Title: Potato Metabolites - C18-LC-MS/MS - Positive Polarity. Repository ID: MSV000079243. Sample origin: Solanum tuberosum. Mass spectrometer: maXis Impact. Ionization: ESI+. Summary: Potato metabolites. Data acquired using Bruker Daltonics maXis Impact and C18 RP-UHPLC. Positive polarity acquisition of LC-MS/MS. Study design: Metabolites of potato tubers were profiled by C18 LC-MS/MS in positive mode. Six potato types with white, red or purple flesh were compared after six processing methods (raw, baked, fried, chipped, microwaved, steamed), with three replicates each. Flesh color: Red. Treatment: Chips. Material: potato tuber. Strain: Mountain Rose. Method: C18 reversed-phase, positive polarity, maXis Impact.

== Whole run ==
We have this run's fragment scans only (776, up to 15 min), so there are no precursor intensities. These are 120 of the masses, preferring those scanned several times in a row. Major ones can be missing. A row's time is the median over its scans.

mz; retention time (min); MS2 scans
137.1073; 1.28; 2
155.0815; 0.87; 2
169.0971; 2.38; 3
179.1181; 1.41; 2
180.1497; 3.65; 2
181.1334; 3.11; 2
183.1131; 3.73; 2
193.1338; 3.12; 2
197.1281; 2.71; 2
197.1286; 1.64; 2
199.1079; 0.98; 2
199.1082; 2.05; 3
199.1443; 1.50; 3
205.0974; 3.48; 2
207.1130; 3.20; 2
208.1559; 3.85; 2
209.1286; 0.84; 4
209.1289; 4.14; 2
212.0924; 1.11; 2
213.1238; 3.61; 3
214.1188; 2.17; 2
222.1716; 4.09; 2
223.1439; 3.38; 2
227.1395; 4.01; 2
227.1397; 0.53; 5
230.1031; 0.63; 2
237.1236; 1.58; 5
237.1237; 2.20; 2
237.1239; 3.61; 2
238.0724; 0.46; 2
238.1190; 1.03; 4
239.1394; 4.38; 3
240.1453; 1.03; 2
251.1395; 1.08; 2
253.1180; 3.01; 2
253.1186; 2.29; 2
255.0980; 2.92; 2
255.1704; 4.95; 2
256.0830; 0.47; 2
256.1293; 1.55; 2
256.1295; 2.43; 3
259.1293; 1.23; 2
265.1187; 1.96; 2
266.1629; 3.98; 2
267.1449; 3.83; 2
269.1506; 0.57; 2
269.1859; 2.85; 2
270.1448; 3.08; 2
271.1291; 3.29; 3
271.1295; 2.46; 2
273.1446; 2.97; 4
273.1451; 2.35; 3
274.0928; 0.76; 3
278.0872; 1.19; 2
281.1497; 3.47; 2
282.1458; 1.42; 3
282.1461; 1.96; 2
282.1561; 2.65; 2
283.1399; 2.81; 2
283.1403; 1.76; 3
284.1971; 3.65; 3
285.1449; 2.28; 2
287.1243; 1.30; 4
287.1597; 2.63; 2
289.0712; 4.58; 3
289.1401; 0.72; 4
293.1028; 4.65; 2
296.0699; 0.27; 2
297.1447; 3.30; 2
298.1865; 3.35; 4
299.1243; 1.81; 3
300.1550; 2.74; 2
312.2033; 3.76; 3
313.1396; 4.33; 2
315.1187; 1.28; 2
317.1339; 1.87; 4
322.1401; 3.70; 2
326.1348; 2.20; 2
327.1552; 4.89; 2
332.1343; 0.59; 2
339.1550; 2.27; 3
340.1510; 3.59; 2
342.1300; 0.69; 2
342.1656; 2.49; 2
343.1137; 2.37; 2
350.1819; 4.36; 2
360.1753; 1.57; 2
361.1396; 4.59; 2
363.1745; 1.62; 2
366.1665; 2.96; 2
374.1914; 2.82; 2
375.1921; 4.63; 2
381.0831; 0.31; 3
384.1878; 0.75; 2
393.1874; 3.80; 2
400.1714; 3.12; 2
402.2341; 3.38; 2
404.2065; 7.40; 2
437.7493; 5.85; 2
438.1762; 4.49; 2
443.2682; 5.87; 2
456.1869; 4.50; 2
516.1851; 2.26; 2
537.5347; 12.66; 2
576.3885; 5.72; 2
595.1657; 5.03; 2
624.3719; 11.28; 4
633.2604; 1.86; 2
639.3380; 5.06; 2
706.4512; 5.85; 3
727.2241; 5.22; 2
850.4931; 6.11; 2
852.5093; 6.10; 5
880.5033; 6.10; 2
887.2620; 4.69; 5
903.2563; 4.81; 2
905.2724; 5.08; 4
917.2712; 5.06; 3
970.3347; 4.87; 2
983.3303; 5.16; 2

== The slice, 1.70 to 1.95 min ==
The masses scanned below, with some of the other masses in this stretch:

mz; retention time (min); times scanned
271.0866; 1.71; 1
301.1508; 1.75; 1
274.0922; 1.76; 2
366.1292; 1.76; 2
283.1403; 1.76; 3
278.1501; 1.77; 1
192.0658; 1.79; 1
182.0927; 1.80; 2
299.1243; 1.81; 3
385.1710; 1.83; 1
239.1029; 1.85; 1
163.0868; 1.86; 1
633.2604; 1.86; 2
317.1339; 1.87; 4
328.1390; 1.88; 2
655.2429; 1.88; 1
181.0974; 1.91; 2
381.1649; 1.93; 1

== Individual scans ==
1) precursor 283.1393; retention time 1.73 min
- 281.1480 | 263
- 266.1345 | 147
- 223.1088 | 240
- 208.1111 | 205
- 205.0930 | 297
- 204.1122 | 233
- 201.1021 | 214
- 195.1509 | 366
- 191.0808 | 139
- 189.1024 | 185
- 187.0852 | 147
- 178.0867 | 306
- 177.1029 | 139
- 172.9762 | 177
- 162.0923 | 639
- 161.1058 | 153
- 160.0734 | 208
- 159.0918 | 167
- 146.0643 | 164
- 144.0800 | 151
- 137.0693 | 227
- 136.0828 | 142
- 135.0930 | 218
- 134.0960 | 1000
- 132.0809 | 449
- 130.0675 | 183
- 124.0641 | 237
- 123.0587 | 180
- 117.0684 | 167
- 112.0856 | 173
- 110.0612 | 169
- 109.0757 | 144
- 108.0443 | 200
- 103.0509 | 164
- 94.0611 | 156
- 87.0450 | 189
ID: Likely formula C12H18N4O4 ([M+H]+, ion C12H19N4O4+). Class: Carboxylic acids and derivatives. A better scan would help confirm this.
Fragment ions: m/z 87.0450 C4H7O2+ | m/z 103.0509 C3H7N2O2+ | m/z 108.0443 C6H6NO+ | m/z 109.0757 C6H9N2+ | m/z 110.0612 C6H8NO+ | m/z 112.0856 C5H10N3+ | m/z 124.0641 C6H8N2O+• | m/z 132.0809 C9H10N+ | m/z 134.0960 C9H12N+ | m/z 144.0800 C10H10N+ | m/z 159.0918 C10H11N2+ | m/z 162.0923 C10H12NO+ | m/z 177.1029 C10H13N2O+ | m/z 178.0867 C10H12NO2+ | m/z 187.0852 C11H11N2O+ | m/z 189.1024 C11H13N2O+ | m/z 191.0808 C10H11N2O2+ | m/z 204.1122 C11H14N3O+ | m/z 205.0930 C6H13N4O4+ | m/z 223.1088 C11H15N2O3+

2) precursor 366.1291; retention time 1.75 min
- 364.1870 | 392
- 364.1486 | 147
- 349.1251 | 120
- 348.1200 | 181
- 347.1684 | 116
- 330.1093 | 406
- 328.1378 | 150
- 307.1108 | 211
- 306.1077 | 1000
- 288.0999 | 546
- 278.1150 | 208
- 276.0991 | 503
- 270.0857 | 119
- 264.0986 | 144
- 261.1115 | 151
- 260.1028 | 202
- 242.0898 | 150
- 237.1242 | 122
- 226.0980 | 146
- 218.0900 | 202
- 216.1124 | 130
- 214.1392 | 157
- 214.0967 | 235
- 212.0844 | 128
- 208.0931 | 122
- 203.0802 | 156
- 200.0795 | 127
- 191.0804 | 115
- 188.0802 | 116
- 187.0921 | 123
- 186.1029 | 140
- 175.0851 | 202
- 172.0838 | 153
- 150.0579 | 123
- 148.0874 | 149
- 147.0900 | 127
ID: Likely formula C16H19N3O7 ([M+H]+, ion C16H20N3O7+). A better scan would help confirm this.
Fragment ions: m/z 148.0874 C8H10N3+ | m/z 175.0851 C10H11N2O+ | m/z 186.1029 C11H12N3+ | m/z 191.0804 C10H11N2O2+ | m/z 200.0795 C8H12N2O4+• | m/z 203.0802 C11H11N2O2+ | m/z 208.0931 C6H14N3O5+ | m/z 212.0844 C14H12O2+• | m/z 214.0967 C12H12N3O+ | m/z 216.1124 C12H14N3O+ | m/z 226.0980 C13H12N3O+ | m/z 237.1242 C12H17N2O3+ | m/z 242.0898 C10H14N2O5+• | m/z 260.1028 C13H14N3O3+ | m/z 261.1115 C15H17O4+ | m/z 264.0986 C12H14N3O4+ | m/z 270.0857 C14H12N3O3+ | m/z 306.1077 C14H16N3O5+ | m/z 330.1093 C16H16N3O5+ | m/z 348.1200 C16H18N3O6+ | m/z 349.1251 C16H19N3O6+•

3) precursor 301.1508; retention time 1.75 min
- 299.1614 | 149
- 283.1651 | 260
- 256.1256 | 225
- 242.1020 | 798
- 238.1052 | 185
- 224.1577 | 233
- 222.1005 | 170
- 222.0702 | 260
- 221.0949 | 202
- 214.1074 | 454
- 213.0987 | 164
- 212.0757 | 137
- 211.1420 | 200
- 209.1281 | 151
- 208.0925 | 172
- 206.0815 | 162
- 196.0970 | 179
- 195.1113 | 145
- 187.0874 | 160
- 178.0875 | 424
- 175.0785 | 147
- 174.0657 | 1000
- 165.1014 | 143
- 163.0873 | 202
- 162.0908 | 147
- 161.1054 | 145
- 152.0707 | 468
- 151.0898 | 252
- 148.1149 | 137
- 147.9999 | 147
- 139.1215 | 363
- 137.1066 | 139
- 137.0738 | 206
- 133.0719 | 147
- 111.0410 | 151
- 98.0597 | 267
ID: Tentative composition C12H21N4O5+. This ion alone may not settle the call.
Fragment ions: m/z 98.0597 C5H8NO+ | m/z 137.1066 C8H13N2+ | m/z 152.0707 C8H10NO2+ | m/z 162.0908 C10H12NO+ | m/z 163.0873 C9H11N2O+ | m/z 165.1014 C9H13N2O+ | m/z 174.0657 C9H8N3O+ | m/z 178.0875 C10H12NO2+ | m/z 187.0874 C11H11N2O+ | m/z 195.1113 C10H15N2O2+ | m/z 196.0970 C10H14NO3+ | m/z 206.0815 C11H12NO3+ | m/z 208.0925 C6H14N3O5+ | m/z 209.1281 C11H17N2O2+ | m/z 213.0987 C8H13N4O3+ | m/z 214.1074 C10H16NO4+ | m/z 222.1005 C11H14N2O3+• | m/z 238.1052 C10H14N4O3+• | m/z 242.1020 C11H16NO5+

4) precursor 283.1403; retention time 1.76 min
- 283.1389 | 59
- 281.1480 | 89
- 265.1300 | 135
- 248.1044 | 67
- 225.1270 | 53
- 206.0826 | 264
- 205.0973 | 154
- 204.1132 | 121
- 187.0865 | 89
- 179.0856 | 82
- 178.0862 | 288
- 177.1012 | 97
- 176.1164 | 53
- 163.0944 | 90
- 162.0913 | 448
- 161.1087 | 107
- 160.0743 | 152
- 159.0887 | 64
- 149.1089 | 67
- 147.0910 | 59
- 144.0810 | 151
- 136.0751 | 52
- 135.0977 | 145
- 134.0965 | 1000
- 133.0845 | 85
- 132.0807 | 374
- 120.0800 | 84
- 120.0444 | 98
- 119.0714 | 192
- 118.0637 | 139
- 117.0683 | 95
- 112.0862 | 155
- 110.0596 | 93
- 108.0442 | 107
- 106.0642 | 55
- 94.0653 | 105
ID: Likely formula C12H18N4O4 ([M+H]+, ion C12H19N4O4+). Class: Carboxylic acids and derivatives.
Fragment ions: m/z 94.0653 C6H8N+ | m/z 106.0642 C7H8N+ | m/z 108.0442 C6H6NO+ | m/z 110.0596 C6H8NO+ | m/z 112.0862 C5H10N3+ | m/z 119.0714 C5H11O3+ | m/z 120.0444 C7H6NO+ | m/z 120.0800 C8H10N+ | m/z 132.0807 C9H10N+ | m/z 134.0965 C9H12N+ | m/z 136.0751 C8H10NO+ | m/z 144.0810 C10H10N+ | m/z 160.0743 C8H8N4+• | m/z 162.0913 C10H12NO+ | m/z 177.1012 C10H13N2O+ | m/z 178.0862 C10H12NO2+ | m/z 187.0865 C11H11N2O+ | m/z 204.1132 C11H14N3O+ | m/z 205.0973 C11H13N2O2+ | m/z 206.0826 C11H12NO3+ | m/z 248.1044 C12H14N3O3+ | m/z 265.1300 C12H17N4O3+ | m/z 283.1389 precursor

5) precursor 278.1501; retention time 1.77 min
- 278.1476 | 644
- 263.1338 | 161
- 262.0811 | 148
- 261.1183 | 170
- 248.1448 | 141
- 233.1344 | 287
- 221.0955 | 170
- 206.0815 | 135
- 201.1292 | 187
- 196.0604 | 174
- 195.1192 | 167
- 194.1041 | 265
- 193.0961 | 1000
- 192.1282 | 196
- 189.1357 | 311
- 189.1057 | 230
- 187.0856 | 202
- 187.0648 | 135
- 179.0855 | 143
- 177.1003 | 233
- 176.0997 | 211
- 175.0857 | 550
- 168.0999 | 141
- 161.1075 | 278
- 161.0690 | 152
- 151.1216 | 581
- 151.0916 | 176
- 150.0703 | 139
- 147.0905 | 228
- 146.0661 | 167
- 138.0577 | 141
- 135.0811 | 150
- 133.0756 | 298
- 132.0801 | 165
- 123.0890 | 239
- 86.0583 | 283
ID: Tentative composition C14H20N3O3+.

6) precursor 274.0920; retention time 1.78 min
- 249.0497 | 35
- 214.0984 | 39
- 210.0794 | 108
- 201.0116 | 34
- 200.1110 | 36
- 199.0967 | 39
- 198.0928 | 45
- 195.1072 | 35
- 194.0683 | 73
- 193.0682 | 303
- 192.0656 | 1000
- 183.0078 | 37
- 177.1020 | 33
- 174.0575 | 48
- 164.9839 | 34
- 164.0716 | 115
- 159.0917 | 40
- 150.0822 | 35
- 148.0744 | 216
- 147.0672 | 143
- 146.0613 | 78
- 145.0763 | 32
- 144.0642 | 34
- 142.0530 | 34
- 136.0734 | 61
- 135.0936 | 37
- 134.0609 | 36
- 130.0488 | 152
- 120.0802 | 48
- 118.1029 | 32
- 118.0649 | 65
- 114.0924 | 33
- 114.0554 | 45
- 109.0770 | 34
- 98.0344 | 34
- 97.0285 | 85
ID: Tentative composition C11H16NO7+. This ion alone may not settle the call.
Fragment ions: m/z 97.0285 C5H5O2+ | m/z 114.0554 C5H8NO2+ | m/z 118.0649 C8H8N+ | m/z 120.0802 C8H10N+ | m/z 130.0488 C5H8NO3+ | m/z 147.0672 C9H9NO+• | m/z 148.0744 C9H10NO+ | m/z 164.0716 C9H10NO2+ | m/z 192.0656 C10H10NO3+

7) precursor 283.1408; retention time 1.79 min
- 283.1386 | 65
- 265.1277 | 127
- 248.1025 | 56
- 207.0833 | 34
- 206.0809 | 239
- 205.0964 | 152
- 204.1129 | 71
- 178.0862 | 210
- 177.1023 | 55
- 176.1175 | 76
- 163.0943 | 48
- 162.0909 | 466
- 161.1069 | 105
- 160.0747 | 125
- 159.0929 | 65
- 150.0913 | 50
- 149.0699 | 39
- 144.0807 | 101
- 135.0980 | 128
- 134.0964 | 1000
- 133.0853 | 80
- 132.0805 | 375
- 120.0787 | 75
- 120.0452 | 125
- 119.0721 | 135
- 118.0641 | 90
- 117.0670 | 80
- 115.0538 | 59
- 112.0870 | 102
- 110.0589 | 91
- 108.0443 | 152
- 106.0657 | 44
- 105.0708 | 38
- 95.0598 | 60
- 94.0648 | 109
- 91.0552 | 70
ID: Likely formula C12H18N4O4 ([M+H]+, ion C12H19N4O4+). Class: Carboxylic acids and derivatives.
Fragment ions: m/z 91.0552 C7H7+ | m/z 94.0648 C6H8N+ | m/z 95.0598 C5H7N2+ | m/z 106.0657 C7H8N+ | m/z 108.0443 C6H6NO+ | m/z 112.0870 C5H10N3+ | m/z 115.0538 C9H7+ | m/z 117.0670 C4H9N2O2+ | m/z 118.0641 C8H8N+ | m/z 119.0721 C8H9N+• | m/z 120.0452 C7H6NO+ | m/z 132.0805 C9H10N+ | m/z 134.0964 C9H12N+ | m/z 144.0807 C10H10N+ | m/z 150.0913 C9H12NO+ | m/z 160.0747 C10H10NO+ | m/z 161.1069 C10H13N2+ | m/z 162.0909 C10H12NO+ | m/z 176.1175 C10H14N3+ | m/z 177.1023 C10H13N2O+ | m/z 178.0862 C10H12NO2+ | m/z 204.1129 C11H14N3O+ | m/z 205.0964 C11H13N2O2+ | m/z 206.0809 C11H12NO3+ | m/z 248.1025 C12H14N3O3+ | m/z 265.1277 C12H17N4O3+ | m/z 283.1386 precursor

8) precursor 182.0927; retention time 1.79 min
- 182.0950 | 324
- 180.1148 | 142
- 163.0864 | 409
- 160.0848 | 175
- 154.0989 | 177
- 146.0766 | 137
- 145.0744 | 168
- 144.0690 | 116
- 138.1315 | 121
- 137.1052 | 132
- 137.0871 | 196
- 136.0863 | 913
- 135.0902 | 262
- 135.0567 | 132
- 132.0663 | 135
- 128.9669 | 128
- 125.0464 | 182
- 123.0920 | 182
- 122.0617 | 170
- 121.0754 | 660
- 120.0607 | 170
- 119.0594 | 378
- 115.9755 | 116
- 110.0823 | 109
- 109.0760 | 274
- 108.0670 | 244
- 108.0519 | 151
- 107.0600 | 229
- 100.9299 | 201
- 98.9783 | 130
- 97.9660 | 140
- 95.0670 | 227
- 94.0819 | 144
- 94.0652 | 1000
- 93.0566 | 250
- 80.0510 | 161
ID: Likely formula C8H11N3O2 ([M+H]+, ion C8H12N3O2+).
Fragment ions: m/z 93.0566 C6H7N+• | m/z 94.0652 C6H8N+ | m/z 107.0600 C6H7N2+ | m/z 108.0670 C6H8N2+• | m/z 109.0760 C6H9N2+ | m/z 119.0594 C7H7N2+ | m/z 121.0754 C7H9N2+ | m/z 123.0920 C7H11N2+ | m/z 125.0464 C6H7NO2+• | m/z 136.0863 C7H10N3+

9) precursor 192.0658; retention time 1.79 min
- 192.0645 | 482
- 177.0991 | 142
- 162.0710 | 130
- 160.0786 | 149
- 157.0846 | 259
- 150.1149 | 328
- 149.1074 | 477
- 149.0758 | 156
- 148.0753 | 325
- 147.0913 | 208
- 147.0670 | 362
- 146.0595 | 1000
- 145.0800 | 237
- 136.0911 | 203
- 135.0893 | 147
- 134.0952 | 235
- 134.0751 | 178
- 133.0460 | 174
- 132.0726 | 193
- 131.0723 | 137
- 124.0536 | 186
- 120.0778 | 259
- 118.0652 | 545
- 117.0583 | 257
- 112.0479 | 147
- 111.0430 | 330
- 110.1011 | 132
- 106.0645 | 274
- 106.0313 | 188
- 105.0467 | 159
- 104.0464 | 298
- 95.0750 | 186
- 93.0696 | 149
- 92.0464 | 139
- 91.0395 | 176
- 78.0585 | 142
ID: Likely formula C10H9NO3 ([M+H]+, ion C10H10NO3+). Some main peaks are unassigned, so the spectrum may be mixed.

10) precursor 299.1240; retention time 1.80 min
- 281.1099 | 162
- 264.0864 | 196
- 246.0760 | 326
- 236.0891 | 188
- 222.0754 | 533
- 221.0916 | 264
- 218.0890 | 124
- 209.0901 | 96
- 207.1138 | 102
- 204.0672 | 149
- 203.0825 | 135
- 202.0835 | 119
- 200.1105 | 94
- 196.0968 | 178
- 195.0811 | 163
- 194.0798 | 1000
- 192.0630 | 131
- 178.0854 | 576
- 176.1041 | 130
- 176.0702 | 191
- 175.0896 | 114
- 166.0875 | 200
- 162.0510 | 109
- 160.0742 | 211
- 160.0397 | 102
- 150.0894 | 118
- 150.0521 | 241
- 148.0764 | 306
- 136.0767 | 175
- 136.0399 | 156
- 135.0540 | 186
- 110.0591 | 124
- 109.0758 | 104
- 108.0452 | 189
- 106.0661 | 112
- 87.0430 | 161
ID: Tentative composition C13H19N2O6+.
Fragment ions: m/z 87.0430 C4H7O2+ | m/z 106.0661 C7H8N+ | m/z 108.0452 C6H6NO+ | m/z 109.0758 C6H9N2+ | m/z 110.0591 C6H8NO+ | m/z 135.0540 C7H7N2O+ | m/z 136.0399 C7H6NO2+ | m/z 136.0767 C8H10NO+ | m/z 148.0764 C9H10NO+ | m/z 160.0397 C9H6NO2+ | m/z 176.0702 C10H10NO2+ | m/z 178.0854 C10H12NO2+ | m/z 194.0798 C10H12NO3+ | m/z 196.0968 C10H14NO3+ | m/z 203.0825 C11H11N2O2+ | m/z 207.1138 C11H15N2O2+ | m/z 221.0916 C11H13N2O3+ | m/z 222.0754 C11H12NO4+ | m/z 246.0760 C13H12NO4+ | m/z 264.0864 C13H14NO5+

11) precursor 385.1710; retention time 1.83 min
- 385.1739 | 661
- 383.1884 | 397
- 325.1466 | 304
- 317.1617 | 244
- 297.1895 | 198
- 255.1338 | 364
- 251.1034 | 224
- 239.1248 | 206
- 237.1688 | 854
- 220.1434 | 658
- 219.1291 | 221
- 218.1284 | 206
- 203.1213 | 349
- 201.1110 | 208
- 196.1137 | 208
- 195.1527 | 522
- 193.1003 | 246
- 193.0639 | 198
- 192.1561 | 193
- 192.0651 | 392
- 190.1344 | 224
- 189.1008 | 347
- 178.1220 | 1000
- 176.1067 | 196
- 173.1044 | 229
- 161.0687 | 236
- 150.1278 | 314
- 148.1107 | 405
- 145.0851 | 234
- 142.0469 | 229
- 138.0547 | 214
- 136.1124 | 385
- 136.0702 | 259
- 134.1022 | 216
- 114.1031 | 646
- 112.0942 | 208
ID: Fragments with one fitting formula: 150.1278 C10H16N+, 136.1124 C9H14N+. No formula scored well. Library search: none.

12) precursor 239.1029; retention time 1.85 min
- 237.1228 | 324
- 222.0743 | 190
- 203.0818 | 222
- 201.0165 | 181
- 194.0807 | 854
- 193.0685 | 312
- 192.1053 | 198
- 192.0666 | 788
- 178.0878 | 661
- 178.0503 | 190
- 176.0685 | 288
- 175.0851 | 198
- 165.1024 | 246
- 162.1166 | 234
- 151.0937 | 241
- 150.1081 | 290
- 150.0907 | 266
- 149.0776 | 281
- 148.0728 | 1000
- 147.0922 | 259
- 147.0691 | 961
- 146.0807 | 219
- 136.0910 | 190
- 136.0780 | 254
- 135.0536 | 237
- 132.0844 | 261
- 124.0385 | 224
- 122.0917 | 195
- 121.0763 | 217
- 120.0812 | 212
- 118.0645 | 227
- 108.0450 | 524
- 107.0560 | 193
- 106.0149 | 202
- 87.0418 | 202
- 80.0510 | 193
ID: Likely formula C11H14N2O4 ([M+H]+, ion C11H15N2O4+).
Fragment ions: m/z 108.0450 C6H6NO+ | m/z 118.0645 C8H8N+ | m/z 120.0812 C8H10N+ | m/z 121.0763 C7H9N2+ | m/z 124.0385 C6H6NO2+ | m/z 146.0807 C6H12NO3+ | m/z 150.0907 C9H12NO+ | m/z 165.1024 C9H13N2O+ | m/z 175.0851 C10H11N2O+ | m/z 178.0503 C9H8NO3+ | m/z 192.0666 C10H10NO3+ | m/z 194.0807 C10H12NO3+ | m/z 203.0818 C11H11N2O2+ | m/z 222.0743 C11H12NO4+

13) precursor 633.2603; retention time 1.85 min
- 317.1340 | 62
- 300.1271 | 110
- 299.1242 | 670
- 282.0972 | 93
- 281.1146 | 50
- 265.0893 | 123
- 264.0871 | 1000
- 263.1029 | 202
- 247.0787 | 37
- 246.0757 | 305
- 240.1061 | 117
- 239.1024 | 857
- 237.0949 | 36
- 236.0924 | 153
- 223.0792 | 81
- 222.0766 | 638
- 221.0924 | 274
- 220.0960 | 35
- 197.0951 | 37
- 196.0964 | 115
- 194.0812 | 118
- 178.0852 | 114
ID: Tentative composition C26H41N4O14+.
Fragment ions: m/z 178.0852 C10H12NO2+ | m/z 194.0812 C10H12NO3+ | m/z 196.0964 C10H14NO3+ | m/z 221.0924 C11H13N2O3+ | m/z 222.0766 C11H12NO4+ | m/z 236.0924 C12H14NO4+ | m/z 239.1024 C11H15N2O4+ | m/z 246.0757 C13H12NO4+ | m/z 263.1029 C13H15N2O4+ | m/z 264.0871 C13H14NO5+ | m/z 281.1146 C13H17N2O5+ | m/z 282.0972 C13H16NO6+ | m/z 299.1242 C13H19N2O6+

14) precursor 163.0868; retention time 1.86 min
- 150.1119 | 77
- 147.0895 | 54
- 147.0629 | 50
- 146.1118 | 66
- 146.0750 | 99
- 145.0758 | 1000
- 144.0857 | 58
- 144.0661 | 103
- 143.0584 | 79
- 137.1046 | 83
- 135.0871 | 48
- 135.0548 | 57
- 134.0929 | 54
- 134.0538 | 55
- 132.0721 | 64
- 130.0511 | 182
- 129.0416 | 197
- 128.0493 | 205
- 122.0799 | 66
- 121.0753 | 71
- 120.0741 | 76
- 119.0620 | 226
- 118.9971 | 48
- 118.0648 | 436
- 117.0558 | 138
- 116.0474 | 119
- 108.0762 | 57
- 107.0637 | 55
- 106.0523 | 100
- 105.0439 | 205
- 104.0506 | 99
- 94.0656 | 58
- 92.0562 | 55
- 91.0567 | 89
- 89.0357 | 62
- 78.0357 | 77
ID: The ion is C9H11N2O+. This ion alone may not settle the call.
Fragment ions: m/z 94.0656 C6H8N+ | m/z 104.0506 C7H6N+ | m/z 105.0439 C6H5N2+ | m/z 106.0523 C6H6N2+• | m/z 118.0648 C8H8N+ | m/z 121.0753 C7H9N2+ | m/z 128.0493 C9H6N+ | m/z 135.0548 C7H7N2O+ | m/z 145.0758 C9H9N2+

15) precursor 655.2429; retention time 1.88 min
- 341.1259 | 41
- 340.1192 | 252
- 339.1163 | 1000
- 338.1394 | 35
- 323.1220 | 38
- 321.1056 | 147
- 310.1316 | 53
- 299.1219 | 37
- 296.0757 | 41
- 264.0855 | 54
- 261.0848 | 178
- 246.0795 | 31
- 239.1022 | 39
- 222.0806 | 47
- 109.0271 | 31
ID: Tentative composition C26H40N4NaO14+. This ion alone may not settle the call.

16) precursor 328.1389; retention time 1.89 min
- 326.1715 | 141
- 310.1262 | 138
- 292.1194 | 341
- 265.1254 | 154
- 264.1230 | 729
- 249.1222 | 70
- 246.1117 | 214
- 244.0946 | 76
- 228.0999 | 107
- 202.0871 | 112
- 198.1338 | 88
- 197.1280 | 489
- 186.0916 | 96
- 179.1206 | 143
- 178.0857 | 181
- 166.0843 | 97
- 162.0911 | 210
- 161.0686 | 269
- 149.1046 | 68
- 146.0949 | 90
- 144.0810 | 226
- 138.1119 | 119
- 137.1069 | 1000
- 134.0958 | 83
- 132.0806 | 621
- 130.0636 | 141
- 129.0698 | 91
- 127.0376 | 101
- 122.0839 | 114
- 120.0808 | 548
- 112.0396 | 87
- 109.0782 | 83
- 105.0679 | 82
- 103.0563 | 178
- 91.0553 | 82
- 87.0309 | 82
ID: Likely formula C15H21NO7 ([M+H]+, ion C15H22NO7+).
Fragment ions: m/z 91.0553 C7H7+ | m/z 112.0396 C5H6NO2+ | m/z 120.0808 C8H10N+ | m/z 127.0376 C6H7O3+ | m/z 129.0698 C10H9+ | m/z 132.0806 C9H10N+ | m/z 134.0958 C9H12N+ | m/z 144.0810 C10H10N+ | m/z 162.0911 C10H12NO+ | m/z 178.0857 C10H12NO2+ | m/z 186.0916 C12H12NO+ | m/z 202.0871 C12H12NO2+ | m/z 246.1117 C14H16NO3+ | m/z 264.1230 C14H18NO4+ | m/z 292.1194 C15H18NO5+ | m/z 310.1262 C15H20NO6+

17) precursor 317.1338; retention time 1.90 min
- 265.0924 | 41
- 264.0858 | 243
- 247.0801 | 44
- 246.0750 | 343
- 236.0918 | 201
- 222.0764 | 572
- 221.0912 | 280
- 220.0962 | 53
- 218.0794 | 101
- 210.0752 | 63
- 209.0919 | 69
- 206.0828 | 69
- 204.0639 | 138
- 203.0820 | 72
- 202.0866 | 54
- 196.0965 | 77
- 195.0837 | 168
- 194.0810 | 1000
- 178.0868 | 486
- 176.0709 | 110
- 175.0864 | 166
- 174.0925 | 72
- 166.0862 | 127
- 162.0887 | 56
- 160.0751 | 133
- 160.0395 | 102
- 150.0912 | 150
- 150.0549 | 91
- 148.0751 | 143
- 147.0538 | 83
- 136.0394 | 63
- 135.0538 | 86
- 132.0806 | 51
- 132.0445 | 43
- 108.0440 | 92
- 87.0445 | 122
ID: Tentative composition C13H21N2O7+.
Fragment ions: m/z 87.0445 C4H7O2+ | m/z 108.0440 C6H6NO+ | m/z 132.0445 C8H6NO+ | m/z 132.0806 C9H10N+ | m/z 136.0394 C7H6NO2+ | m/z 148.0751 C9H10NO+ | m/z 150.0549 C8H8NO2+ | m/z 150.0912 C9H12NO+ | m/z 160.0395 C9H6NO2+ | m/z 160.0751 C10H10NO+ | m/z 166.0862 C9H12NO2+ | m/z 174.0925 C11H12NO+ | m/z 175.0864 C10H11N2O+ | m/z 176.0709 C10H10NO2+ | m/z 178.0868 C10H12NO2+ | m/z 194.0810 C10H12NO3+ | m/z 196.0965 C10H14NO3+ | m/z 202.0866 C12H12NO2+ | m/z 203.0820 C11H11N2O2+ | m/z 204.0639 C11H10NO3+ | m/z 209.0919 C10H13N2O3+ | m/z 210.0752 C10H12NO4+ | m/z 218.0794 C12H12NO3+ | m/z 220.0962 C12H14NO3+ | m/z 221.0912 C11H13N2O3+ | m/z 222.0764 C11H12NO4+ | m/z 236.0918 C12H14NO4+ | m/z 246.0750 C13H12NO4+ | m/z 264.0858 C13H14NO5+

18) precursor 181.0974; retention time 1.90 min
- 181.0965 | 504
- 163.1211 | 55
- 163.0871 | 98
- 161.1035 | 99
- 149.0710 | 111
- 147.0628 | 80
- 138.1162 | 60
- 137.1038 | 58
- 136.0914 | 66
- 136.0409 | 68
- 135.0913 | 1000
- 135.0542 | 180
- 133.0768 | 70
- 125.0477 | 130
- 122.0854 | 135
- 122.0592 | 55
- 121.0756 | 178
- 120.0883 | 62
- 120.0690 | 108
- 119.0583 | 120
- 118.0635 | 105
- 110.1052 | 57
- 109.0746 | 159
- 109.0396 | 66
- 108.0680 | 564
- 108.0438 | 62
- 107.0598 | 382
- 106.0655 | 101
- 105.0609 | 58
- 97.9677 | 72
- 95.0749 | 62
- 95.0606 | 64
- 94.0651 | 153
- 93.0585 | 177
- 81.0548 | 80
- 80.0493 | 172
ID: The ion is C9H13N2O2+.
Fragment ions: m/z 80.0493 C5H6N+ | m/z 94.0651 C6H8N+ | m/z 95.0606 C5H7N2+ | m/z 106.0655 C7H8N+ | m/z 107.0598 C6H7N2+ | m/z 108.0438 C6H6NO+ | m/z 108.0680 C6H8N2+• | m/z 109.0396 C5H5N2O+ | m/z 120.0690 C7H8N2+• | m/z 121.0756 C7H9N2+ | m/z 122.0592 C7H8NO+ | m/z 125.0477 C6H7NO2+• | m/z 133.0768 C8H9N2+ | m/z 135.0542 C7H7N2O+ | m/z 149.0710 C8H9N2O+ | m/z 163.0871 C9H11N2O+ | m/z 181.0965 precursor

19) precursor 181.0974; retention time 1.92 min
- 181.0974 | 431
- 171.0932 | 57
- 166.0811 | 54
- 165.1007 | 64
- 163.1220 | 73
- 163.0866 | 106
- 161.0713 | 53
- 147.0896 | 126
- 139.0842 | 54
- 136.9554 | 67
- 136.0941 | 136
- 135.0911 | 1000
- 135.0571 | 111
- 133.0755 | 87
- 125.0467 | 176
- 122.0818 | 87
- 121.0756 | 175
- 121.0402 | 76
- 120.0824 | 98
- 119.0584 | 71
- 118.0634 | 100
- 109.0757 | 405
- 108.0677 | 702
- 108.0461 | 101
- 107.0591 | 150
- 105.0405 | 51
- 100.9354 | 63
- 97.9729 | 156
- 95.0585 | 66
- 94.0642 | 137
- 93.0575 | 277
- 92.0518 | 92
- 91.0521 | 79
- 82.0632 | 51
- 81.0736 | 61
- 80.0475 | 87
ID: The ion is C9H13N2O2+.
Fragment ions: m/z 93.0575 C6H7N+• | m/z 94.0642 C6H8N+ | m/z 107.0591 C6H7N2+ | m/z 108.0677 C6H8N2+• | m/z 109.0757 C6H9N2+ | m/z 121.0402 C6H5N2O+ | m/z 121.0756 C7H9N2+ | m/z 125.0467 C6H7NO2+• | m/z 133.0755 C8H9N2+ | m/z 163.0866 C9H11N2O+ | m/z 181.0974 precursor

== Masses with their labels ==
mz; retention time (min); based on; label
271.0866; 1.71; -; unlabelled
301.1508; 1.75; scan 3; tentatively C12H21N4O5+
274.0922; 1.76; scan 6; tentatively C11H16NO7+
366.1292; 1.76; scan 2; probably C16H19N3O7 [M+H]+
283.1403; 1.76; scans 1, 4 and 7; probably C12H18N4O4 [M+H]+
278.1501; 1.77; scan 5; tentatively C14H20N3O3+
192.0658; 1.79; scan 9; probably C10H9NO3 [M+H]+ (the spectrum may be mixed)
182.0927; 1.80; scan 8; probably C8H11N3O2 [M+H]+
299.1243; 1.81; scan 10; tentatively C13H19N2O6+
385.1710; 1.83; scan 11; unlabelled
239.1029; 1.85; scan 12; probably C11H14N2O4 [M+H]+
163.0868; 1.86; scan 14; probably C9H11N2O+
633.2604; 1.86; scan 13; tentatively C26H41N4O14+
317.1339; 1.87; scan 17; tentatively C13H21N2O7+
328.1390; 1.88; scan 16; probably C15H21NO7 [M+H]+
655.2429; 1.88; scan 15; tentatively C26H40N4NaO14+
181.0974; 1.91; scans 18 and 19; C9H13N2O2+
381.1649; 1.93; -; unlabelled